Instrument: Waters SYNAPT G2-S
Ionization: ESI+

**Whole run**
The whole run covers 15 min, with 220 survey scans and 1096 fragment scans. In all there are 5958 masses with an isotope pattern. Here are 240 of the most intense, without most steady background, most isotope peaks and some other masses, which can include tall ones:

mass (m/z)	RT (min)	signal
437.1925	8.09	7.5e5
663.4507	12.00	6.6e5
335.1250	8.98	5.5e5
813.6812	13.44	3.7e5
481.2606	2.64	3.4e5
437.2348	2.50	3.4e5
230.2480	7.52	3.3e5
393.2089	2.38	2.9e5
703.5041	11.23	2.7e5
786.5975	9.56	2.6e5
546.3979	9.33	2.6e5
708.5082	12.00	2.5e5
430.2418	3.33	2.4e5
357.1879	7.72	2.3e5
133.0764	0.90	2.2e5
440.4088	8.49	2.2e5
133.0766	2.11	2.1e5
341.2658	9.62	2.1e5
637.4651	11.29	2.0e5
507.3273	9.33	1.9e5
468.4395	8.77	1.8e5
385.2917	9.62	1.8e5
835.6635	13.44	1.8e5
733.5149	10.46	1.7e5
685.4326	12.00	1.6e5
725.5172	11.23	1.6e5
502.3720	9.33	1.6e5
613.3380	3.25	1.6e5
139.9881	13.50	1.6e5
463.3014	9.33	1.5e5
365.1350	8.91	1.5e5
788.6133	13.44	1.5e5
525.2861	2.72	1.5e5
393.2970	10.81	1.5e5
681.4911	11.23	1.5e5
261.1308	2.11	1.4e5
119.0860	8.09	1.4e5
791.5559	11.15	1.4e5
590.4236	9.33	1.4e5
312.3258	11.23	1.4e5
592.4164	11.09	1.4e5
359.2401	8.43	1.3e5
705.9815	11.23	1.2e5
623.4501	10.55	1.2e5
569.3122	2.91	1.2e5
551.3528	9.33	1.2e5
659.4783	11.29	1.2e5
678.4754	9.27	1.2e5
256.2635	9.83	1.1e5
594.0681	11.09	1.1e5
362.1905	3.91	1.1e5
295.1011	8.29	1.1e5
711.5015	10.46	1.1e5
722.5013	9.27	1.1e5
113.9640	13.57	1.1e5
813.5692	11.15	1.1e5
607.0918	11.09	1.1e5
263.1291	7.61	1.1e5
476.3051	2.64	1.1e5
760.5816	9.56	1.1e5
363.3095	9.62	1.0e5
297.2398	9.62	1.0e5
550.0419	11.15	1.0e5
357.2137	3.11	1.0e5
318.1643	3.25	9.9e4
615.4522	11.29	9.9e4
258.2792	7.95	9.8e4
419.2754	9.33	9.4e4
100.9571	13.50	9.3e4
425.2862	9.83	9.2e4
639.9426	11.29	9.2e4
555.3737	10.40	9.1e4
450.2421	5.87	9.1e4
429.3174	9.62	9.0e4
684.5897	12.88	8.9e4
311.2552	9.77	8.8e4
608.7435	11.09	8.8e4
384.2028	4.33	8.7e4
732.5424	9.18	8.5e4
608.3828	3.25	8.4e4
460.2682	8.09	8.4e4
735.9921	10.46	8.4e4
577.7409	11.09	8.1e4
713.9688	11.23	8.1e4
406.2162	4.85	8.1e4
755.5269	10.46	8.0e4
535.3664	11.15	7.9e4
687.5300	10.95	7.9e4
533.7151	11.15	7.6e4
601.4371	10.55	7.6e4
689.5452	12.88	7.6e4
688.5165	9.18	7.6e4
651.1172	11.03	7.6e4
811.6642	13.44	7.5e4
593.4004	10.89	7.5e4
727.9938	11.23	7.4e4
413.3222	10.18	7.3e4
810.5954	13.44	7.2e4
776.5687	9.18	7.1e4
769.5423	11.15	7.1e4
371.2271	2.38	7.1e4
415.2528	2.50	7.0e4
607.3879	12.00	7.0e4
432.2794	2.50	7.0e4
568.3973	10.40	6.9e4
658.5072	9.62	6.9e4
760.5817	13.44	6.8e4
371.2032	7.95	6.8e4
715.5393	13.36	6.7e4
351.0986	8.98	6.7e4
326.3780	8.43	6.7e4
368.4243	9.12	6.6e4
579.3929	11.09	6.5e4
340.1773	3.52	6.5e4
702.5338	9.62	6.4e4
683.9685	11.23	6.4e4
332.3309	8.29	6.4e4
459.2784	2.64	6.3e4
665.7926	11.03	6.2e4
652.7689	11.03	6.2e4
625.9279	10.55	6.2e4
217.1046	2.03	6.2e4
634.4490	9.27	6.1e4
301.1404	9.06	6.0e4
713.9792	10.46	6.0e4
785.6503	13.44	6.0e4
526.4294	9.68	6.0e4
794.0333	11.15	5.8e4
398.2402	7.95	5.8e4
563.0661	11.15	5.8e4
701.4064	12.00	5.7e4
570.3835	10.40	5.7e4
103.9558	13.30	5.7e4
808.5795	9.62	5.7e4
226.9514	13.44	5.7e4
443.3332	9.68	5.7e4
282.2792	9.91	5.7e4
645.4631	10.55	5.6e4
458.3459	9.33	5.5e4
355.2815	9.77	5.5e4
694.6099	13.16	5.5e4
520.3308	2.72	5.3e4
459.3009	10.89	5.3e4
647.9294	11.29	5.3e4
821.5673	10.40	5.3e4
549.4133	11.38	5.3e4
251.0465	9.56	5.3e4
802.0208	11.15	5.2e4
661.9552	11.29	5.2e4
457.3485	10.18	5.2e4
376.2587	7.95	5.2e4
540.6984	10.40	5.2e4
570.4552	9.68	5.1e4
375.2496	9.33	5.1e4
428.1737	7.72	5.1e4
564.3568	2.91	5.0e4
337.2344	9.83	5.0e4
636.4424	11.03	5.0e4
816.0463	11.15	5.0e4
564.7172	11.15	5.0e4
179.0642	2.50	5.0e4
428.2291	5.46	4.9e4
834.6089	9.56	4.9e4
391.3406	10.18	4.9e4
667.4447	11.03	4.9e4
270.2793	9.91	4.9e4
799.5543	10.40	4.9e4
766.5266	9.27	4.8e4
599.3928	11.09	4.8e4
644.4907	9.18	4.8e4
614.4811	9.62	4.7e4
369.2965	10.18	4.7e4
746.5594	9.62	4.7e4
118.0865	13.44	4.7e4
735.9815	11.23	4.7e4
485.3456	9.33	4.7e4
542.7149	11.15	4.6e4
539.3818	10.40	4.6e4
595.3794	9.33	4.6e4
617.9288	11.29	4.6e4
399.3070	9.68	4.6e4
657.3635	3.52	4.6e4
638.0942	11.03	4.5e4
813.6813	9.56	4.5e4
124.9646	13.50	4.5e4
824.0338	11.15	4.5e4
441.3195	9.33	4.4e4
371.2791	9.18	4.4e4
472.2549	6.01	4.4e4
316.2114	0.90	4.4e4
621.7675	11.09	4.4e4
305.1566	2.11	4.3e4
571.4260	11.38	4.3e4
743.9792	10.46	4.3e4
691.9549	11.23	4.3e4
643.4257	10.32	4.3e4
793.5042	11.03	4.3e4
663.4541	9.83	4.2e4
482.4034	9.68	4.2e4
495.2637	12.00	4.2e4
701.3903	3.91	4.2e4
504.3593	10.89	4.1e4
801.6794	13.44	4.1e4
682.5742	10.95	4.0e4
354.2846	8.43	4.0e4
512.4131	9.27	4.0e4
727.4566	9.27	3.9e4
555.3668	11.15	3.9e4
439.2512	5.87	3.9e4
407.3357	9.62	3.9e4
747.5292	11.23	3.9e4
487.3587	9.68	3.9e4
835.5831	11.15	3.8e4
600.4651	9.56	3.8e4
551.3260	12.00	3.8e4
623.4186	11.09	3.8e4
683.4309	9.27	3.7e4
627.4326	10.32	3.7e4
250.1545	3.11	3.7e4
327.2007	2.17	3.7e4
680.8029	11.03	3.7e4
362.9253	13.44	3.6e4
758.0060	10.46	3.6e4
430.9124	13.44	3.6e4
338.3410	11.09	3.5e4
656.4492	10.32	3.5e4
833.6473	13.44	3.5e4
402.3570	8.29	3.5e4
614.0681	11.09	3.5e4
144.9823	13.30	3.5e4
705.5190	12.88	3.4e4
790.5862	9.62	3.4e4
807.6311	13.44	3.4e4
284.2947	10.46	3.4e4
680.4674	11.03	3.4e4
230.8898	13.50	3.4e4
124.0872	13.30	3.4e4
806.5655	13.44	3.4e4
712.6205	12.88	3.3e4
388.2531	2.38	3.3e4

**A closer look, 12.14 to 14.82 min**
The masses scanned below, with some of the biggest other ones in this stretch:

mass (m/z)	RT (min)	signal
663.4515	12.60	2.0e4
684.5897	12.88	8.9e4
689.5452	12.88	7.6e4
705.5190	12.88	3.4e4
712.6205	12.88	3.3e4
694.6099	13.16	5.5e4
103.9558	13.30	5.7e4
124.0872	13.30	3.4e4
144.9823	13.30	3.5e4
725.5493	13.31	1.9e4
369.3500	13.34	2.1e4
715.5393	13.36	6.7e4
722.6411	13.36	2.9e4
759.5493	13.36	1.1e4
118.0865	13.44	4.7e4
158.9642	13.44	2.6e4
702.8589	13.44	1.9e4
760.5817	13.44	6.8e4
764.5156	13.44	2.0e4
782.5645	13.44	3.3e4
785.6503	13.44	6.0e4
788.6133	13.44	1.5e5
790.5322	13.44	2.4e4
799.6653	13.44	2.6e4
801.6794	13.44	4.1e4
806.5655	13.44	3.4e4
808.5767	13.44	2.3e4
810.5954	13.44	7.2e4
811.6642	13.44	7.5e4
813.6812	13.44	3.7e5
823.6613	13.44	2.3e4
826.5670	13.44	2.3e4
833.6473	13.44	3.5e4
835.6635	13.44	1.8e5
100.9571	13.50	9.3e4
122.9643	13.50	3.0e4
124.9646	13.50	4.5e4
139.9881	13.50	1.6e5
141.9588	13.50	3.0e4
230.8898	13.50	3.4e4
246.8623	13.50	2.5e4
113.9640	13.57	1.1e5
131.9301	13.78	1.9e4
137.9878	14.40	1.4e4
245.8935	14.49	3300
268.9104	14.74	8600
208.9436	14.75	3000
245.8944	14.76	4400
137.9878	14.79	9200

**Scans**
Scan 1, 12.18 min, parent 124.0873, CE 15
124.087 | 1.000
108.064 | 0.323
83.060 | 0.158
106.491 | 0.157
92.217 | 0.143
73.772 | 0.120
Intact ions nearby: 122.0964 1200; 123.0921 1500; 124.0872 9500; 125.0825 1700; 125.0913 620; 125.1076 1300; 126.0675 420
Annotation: Best ion formula, uncertain: C6H10N3+. This scan alone may not settle the call.

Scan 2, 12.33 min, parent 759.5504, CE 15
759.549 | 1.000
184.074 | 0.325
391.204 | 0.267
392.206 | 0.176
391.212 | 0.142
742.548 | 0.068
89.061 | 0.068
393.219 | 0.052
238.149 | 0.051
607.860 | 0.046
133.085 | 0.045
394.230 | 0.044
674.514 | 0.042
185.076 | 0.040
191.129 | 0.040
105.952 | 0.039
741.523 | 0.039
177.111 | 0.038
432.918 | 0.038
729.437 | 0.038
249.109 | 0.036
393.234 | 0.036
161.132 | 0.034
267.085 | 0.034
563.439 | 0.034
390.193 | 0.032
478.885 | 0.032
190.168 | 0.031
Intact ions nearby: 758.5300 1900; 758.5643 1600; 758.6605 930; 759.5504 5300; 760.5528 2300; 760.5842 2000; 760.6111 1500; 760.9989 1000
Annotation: Unknown. The spectrum may be mixed.

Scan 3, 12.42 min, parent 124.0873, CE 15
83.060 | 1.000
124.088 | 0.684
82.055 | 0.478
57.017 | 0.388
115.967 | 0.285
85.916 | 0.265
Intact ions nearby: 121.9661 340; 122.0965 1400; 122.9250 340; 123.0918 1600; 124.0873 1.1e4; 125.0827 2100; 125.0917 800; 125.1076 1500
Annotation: Composition C6H10N3+; not identified further. This scan alone may not settle the call.

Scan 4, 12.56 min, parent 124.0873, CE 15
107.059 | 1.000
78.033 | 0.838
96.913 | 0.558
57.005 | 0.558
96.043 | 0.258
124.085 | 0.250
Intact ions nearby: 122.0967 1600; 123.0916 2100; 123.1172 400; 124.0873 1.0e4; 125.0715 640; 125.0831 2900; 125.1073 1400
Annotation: Best ion formula, uncertain: C6H10N3+.
Peak assignments:
107.059 = C6H7N2+ (loss of NH3)
78.033 = C5H4N+ (loss of CH6N2)

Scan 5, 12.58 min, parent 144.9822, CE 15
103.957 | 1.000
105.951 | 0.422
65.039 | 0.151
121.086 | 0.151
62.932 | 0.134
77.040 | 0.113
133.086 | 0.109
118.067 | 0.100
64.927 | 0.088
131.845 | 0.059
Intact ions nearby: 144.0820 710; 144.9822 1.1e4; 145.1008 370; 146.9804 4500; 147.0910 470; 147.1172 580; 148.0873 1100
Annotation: Unknown.

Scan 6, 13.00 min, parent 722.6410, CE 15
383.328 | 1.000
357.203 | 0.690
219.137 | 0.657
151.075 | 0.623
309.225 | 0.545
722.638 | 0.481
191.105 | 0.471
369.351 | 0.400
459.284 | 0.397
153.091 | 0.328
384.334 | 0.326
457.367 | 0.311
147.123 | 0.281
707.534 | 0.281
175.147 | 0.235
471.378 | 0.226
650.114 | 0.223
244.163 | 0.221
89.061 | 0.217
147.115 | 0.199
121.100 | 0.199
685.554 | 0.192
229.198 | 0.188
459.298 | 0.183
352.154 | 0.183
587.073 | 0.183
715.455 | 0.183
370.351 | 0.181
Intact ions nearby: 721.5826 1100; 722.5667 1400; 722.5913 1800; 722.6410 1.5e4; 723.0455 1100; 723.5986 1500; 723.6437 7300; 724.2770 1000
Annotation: No confident match or formula. The spectrum may be mixed.

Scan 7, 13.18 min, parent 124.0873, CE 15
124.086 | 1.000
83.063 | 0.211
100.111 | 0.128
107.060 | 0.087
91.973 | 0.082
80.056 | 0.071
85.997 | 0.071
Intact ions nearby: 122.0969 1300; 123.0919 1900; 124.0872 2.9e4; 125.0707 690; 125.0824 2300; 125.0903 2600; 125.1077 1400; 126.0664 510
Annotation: Composition C6H10N3+; not identified further. This scan alone may not settle the call.

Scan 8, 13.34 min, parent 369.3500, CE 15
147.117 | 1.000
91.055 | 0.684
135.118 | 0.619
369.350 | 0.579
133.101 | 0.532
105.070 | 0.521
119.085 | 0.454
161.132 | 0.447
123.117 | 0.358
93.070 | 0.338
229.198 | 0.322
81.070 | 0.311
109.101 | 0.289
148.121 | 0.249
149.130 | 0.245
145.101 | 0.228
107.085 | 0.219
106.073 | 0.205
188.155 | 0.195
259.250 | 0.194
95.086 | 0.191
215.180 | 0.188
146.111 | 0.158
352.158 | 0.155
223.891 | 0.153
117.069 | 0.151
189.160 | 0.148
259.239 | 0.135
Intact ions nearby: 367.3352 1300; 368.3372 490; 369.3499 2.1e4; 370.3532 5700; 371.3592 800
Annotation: Composition C27H45+; not identified further.
Peak assignments:
369.350 = C27H45+ precursor
215.180 = C16H23+
161.132 = C12H17+
147.117 = C11H15+
145.101 = C11H13+
135.118 = C10H15+
133.101 = C10H13+
123.117 = C9H15+
119.085 = C9H11+
109.101 = C8H13+
107.085 = C8H11+
105.070 = C8H9+
95.086 = C7H11+
93.070 = C7H9+
91.055 = C7H7+
81.070 = C6H9+

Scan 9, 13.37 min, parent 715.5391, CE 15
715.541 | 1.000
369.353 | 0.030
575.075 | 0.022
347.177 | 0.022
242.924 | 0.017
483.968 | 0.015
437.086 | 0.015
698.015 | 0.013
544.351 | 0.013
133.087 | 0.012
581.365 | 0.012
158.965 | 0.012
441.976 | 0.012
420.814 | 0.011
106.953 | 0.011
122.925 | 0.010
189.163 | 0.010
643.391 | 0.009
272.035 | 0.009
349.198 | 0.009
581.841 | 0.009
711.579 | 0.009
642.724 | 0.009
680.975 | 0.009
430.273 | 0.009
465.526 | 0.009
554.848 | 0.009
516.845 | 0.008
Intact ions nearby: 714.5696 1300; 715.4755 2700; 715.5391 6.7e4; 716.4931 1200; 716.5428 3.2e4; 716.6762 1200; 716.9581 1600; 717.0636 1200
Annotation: Best ion formula, uncertain: C46H76KO3+. Another ion of the same compound would help confirm this.

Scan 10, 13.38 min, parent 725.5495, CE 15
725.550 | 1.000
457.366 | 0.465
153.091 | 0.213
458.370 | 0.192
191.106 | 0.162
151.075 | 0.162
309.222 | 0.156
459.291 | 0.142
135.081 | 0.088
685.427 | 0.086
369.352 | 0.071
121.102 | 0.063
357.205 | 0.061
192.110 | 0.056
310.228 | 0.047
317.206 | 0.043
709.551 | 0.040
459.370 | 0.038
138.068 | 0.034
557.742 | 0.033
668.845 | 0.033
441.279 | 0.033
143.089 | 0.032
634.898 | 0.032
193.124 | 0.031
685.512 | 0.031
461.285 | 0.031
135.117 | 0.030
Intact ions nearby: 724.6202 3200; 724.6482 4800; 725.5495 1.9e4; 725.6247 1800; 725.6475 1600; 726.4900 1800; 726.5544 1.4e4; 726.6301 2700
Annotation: No confident match or formula. The spectrum may be mixed.

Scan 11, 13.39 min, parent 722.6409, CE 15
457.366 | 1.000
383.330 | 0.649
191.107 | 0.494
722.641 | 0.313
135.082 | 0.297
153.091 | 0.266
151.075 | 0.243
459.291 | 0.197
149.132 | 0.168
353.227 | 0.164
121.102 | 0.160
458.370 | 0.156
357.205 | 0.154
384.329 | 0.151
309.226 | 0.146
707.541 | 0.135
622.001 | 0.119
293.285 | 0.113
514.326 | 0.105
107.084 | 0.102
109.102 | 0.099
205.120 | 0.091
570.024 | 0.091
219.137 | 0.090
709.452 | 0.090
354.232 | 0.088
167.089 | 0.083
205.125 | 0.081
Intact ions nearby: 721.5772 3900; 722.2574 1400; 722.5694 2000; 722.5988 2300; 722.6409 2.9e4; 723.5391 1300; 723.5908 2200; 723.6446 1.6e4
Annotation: Unassigned.

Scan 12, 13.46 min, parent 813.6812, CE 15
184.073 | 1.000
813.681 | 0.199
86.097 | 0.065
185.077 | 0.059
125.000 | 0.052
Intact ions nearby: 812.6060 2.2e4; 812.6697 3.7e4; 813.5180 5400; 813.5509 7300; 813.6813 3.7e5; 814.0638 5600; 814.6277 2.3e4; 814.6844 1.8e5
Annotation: [M+H]+ of SM 42:2;O2, C47H93N2O6P.
Peak assignments:
813.681 = C47H94N2O6P+ precursor
184.073 = C5H15NO4P+
125.000 = C2H6O4P+
86.097 = C5H12N+

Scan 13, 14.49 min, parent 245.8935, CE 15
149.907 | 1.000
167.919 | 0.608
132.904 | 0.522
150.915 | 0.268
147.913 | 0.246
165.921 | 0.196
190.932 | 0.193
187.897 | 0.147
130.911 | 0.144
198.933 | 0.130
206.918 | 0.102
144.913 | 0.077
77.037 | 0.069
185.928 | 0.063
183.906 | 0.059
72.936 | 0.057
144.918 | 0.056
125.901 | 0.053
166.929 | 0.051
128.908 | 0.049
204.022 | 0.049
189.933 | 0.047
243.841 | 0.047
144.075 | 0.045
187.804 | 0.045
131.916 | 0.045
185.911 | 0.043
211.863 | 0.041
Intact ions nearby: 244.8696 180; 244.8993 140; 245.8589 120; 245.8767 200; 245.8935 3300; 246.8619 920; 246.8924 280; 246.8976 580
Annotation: Likely inorganic or metal-containing ion.

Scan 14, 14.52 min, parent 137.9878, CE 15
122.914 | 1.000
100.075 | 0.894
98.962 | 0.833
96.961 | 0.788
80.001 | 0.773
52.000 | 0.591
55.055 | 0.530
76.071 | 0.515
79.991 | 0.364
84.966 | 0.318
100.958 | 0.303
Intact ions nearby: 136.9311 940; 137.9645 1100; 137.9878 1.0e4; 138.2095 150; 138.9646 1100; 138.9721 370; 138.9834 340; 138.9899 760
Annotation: Likely inorganic or metal-containing ion. This scan alone may not settle the call.

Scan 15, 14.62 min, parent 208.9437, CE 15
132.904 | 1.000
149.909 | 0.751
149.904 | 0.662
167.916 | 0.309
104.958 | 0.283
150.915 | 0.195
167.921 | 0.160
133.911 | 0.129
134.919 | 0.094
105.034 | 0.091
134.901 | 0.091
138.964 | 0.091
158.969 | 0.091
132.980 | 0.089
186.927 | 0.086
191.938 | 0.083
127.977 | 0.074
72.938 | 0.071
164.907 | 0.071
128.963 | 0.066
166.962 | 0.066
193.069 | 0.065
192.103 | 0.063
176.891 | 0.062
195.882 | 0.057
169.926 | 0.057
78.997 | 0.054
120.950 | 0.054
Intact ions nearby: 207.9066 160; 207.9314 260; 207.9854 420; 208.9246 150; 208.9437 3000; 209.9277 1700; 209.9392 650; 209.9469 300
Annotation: Likely inorganic or metal-containing ion. This scan alone may not settle the call.

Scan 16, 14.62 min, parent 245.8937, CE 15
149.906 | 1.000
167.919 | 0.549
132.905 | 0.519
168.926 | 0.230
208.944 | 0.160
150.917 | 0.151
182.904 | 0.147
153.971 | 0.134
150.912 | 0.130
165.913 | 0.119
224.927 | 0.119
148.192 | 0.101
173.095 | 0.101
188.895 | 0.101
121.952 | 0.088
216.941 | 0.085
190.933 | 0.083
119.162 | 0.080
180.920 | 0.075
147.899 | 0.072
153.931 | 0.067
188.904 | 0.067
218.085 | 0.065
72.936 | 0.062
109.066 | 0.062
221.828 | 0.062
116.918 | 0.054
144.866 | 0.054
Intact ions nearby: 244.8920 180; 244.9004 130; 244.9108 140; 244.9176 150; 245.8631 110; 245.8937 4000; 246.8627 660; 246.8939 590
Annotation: Likely inorganic or metal-containing ion. This scan alone may not settle the call.

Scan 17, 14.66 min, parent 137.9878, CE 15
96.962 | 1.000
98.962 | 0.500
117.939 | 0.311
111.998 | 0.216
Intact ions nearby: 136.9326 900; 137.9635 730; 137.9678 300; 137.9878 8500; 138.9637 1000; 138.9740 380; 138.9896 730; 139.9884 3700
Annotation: Likely inorganic or metal-containing ion.

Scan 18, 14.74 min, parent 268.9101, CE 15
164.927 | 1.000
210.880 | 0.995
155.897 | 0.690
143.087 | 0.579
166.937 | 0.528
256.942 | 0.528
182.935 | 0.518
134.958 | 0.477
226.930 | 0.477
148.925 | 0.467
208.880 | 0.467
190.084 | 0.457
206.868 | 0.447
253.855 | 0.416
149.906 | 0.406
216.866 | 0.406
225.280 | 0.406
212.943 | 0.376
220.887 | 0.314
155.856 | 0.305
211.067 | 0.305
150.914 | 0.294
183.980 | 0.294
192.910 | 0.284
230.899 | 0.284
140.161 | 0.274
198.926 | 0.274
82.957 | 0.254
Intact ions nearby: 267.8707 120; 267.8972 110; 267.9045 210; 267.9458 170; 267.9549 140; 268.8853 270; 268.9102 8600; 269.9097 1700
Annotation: No confident match or formula.

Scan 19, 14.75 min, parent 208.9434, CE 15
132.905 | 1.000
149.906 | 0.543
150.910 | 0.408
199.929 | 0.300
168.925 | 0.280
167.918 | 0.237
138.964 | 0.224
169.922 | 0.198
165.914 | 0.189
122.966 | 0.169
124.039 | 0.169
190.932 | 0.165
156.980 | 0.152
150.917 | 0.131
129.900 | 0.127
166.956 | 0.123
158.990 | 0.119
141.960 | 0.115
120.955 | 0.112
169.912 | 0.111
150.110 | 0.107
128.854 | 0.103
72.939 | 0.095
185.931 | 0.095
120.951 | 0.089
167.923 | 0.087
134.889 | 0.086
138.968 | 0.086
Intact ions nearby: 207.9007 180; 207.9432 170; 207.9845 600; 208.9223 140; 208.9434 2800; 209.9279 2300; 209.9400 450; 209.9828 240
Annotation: Likely inorganic or metal-containing ion. This scan alone may not settle the call.

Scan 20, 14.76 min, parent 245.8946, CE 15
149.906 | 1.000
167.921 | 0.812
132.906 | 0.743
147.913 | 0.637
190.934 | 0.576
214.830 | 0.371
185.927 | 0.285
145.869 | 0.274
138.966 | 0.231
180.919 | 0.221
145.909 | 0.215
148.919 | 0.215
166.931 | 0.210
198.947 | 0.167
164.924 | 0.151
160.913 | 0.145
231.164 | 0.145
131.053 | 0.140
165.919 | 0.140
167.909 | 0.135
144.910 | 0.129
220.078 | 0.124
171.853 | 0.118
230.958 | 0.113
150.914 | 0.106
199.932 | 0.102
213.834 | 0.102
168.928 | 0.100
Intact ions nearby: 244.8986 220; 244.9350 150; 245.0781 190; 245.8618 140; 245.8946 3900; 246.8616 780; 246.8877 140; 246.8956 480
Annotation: Likely inorganic or metal-containing ion. This scan alone may not settle the call.

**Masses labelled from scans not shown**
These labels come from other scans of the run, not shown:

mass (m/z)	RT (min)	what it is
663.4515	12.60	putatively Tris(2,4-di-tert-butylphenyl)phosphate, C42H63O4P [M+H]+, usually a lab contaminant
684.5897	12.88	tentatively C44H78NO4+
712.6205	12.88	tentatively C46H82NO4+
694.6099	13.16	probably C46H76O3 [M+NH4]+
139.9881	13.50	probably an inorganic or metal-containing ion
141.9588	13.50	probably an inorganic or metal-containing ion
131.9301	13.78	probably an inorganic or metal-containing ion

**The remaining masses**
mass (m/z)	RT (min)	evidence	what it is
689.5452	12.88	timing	probably [M+Na]+ of the molecule that gives 684.5897 (tentatively C44H74O4)
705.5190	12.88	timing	probably [M+K]+ of the molecule that gives 684.5897 (tentatively C44H74O4)
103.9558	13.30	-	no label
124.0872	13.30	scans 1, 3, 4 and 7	tentatively C6H10N3+
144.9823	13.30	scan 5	no label
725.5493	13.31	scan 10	no label
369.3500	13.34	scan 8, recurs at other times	C27H45+ (perhaps background, or a peak's tail)
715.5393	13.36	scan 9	tentatively C46H76KO3+
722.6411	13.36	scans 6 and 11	no label
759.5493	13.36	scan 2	no label
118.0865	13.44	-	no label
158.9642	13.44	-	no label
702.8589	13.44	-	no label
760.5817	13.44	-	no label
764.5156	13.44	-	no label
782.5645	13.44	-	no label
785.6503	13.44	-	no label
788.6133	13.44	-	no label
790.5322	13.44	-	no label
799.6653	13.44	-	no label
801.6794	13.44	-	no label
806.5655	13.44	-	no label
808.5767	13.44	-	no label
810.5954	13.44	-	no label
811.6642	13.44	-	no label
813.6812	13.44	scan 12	SM 42:2;O2, C47H93N2O6P [M+H]+
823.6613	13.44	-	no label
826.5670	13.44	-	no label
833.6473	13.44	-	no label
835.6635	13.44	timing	probably [M+Na]+ of the molecule that gives 813.6812 (SM 42:2;O2)
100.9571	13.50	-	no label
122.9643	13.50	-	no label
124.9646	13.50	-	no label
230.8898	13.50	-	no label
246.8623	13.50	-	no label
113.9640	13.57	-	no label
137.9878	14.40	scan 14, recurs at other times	probably an inorganic or metal-containing ion (perhaps background, or a peak's tail)
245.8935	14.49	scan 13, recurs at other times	probably an inorganic or metal-containing ion (perhaps background, or a peak's tail)
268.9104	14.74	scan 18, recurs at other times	no label (perhaps background, or a peak's tail)
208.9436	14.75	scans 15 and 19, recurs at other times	probably an inorganic or metal-containing ion (perhaps background, or a peak's tail)
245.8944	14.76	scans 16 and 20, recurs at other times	probably an inorganic or metal-containing ion (perhaps background, or a peak's tail)
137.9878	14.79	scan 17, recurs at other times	probably an inorganic or metal-containing ion (perhaps background, or a peak's tail)

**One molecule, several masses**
- At 12.88 min, 3 masses probably come from one molecule, C44H74O4: 684.5897 [M+NH4]+, 689.5452 [M+Na]+ and 705.5190 [M+K]+.
- At 13.44 min, 2 masses probably come from one molecule, SM 42:2;O2 (C47H93N2O6P): 813.6812 [M+H]+ and 835.6635 [M+Na]+.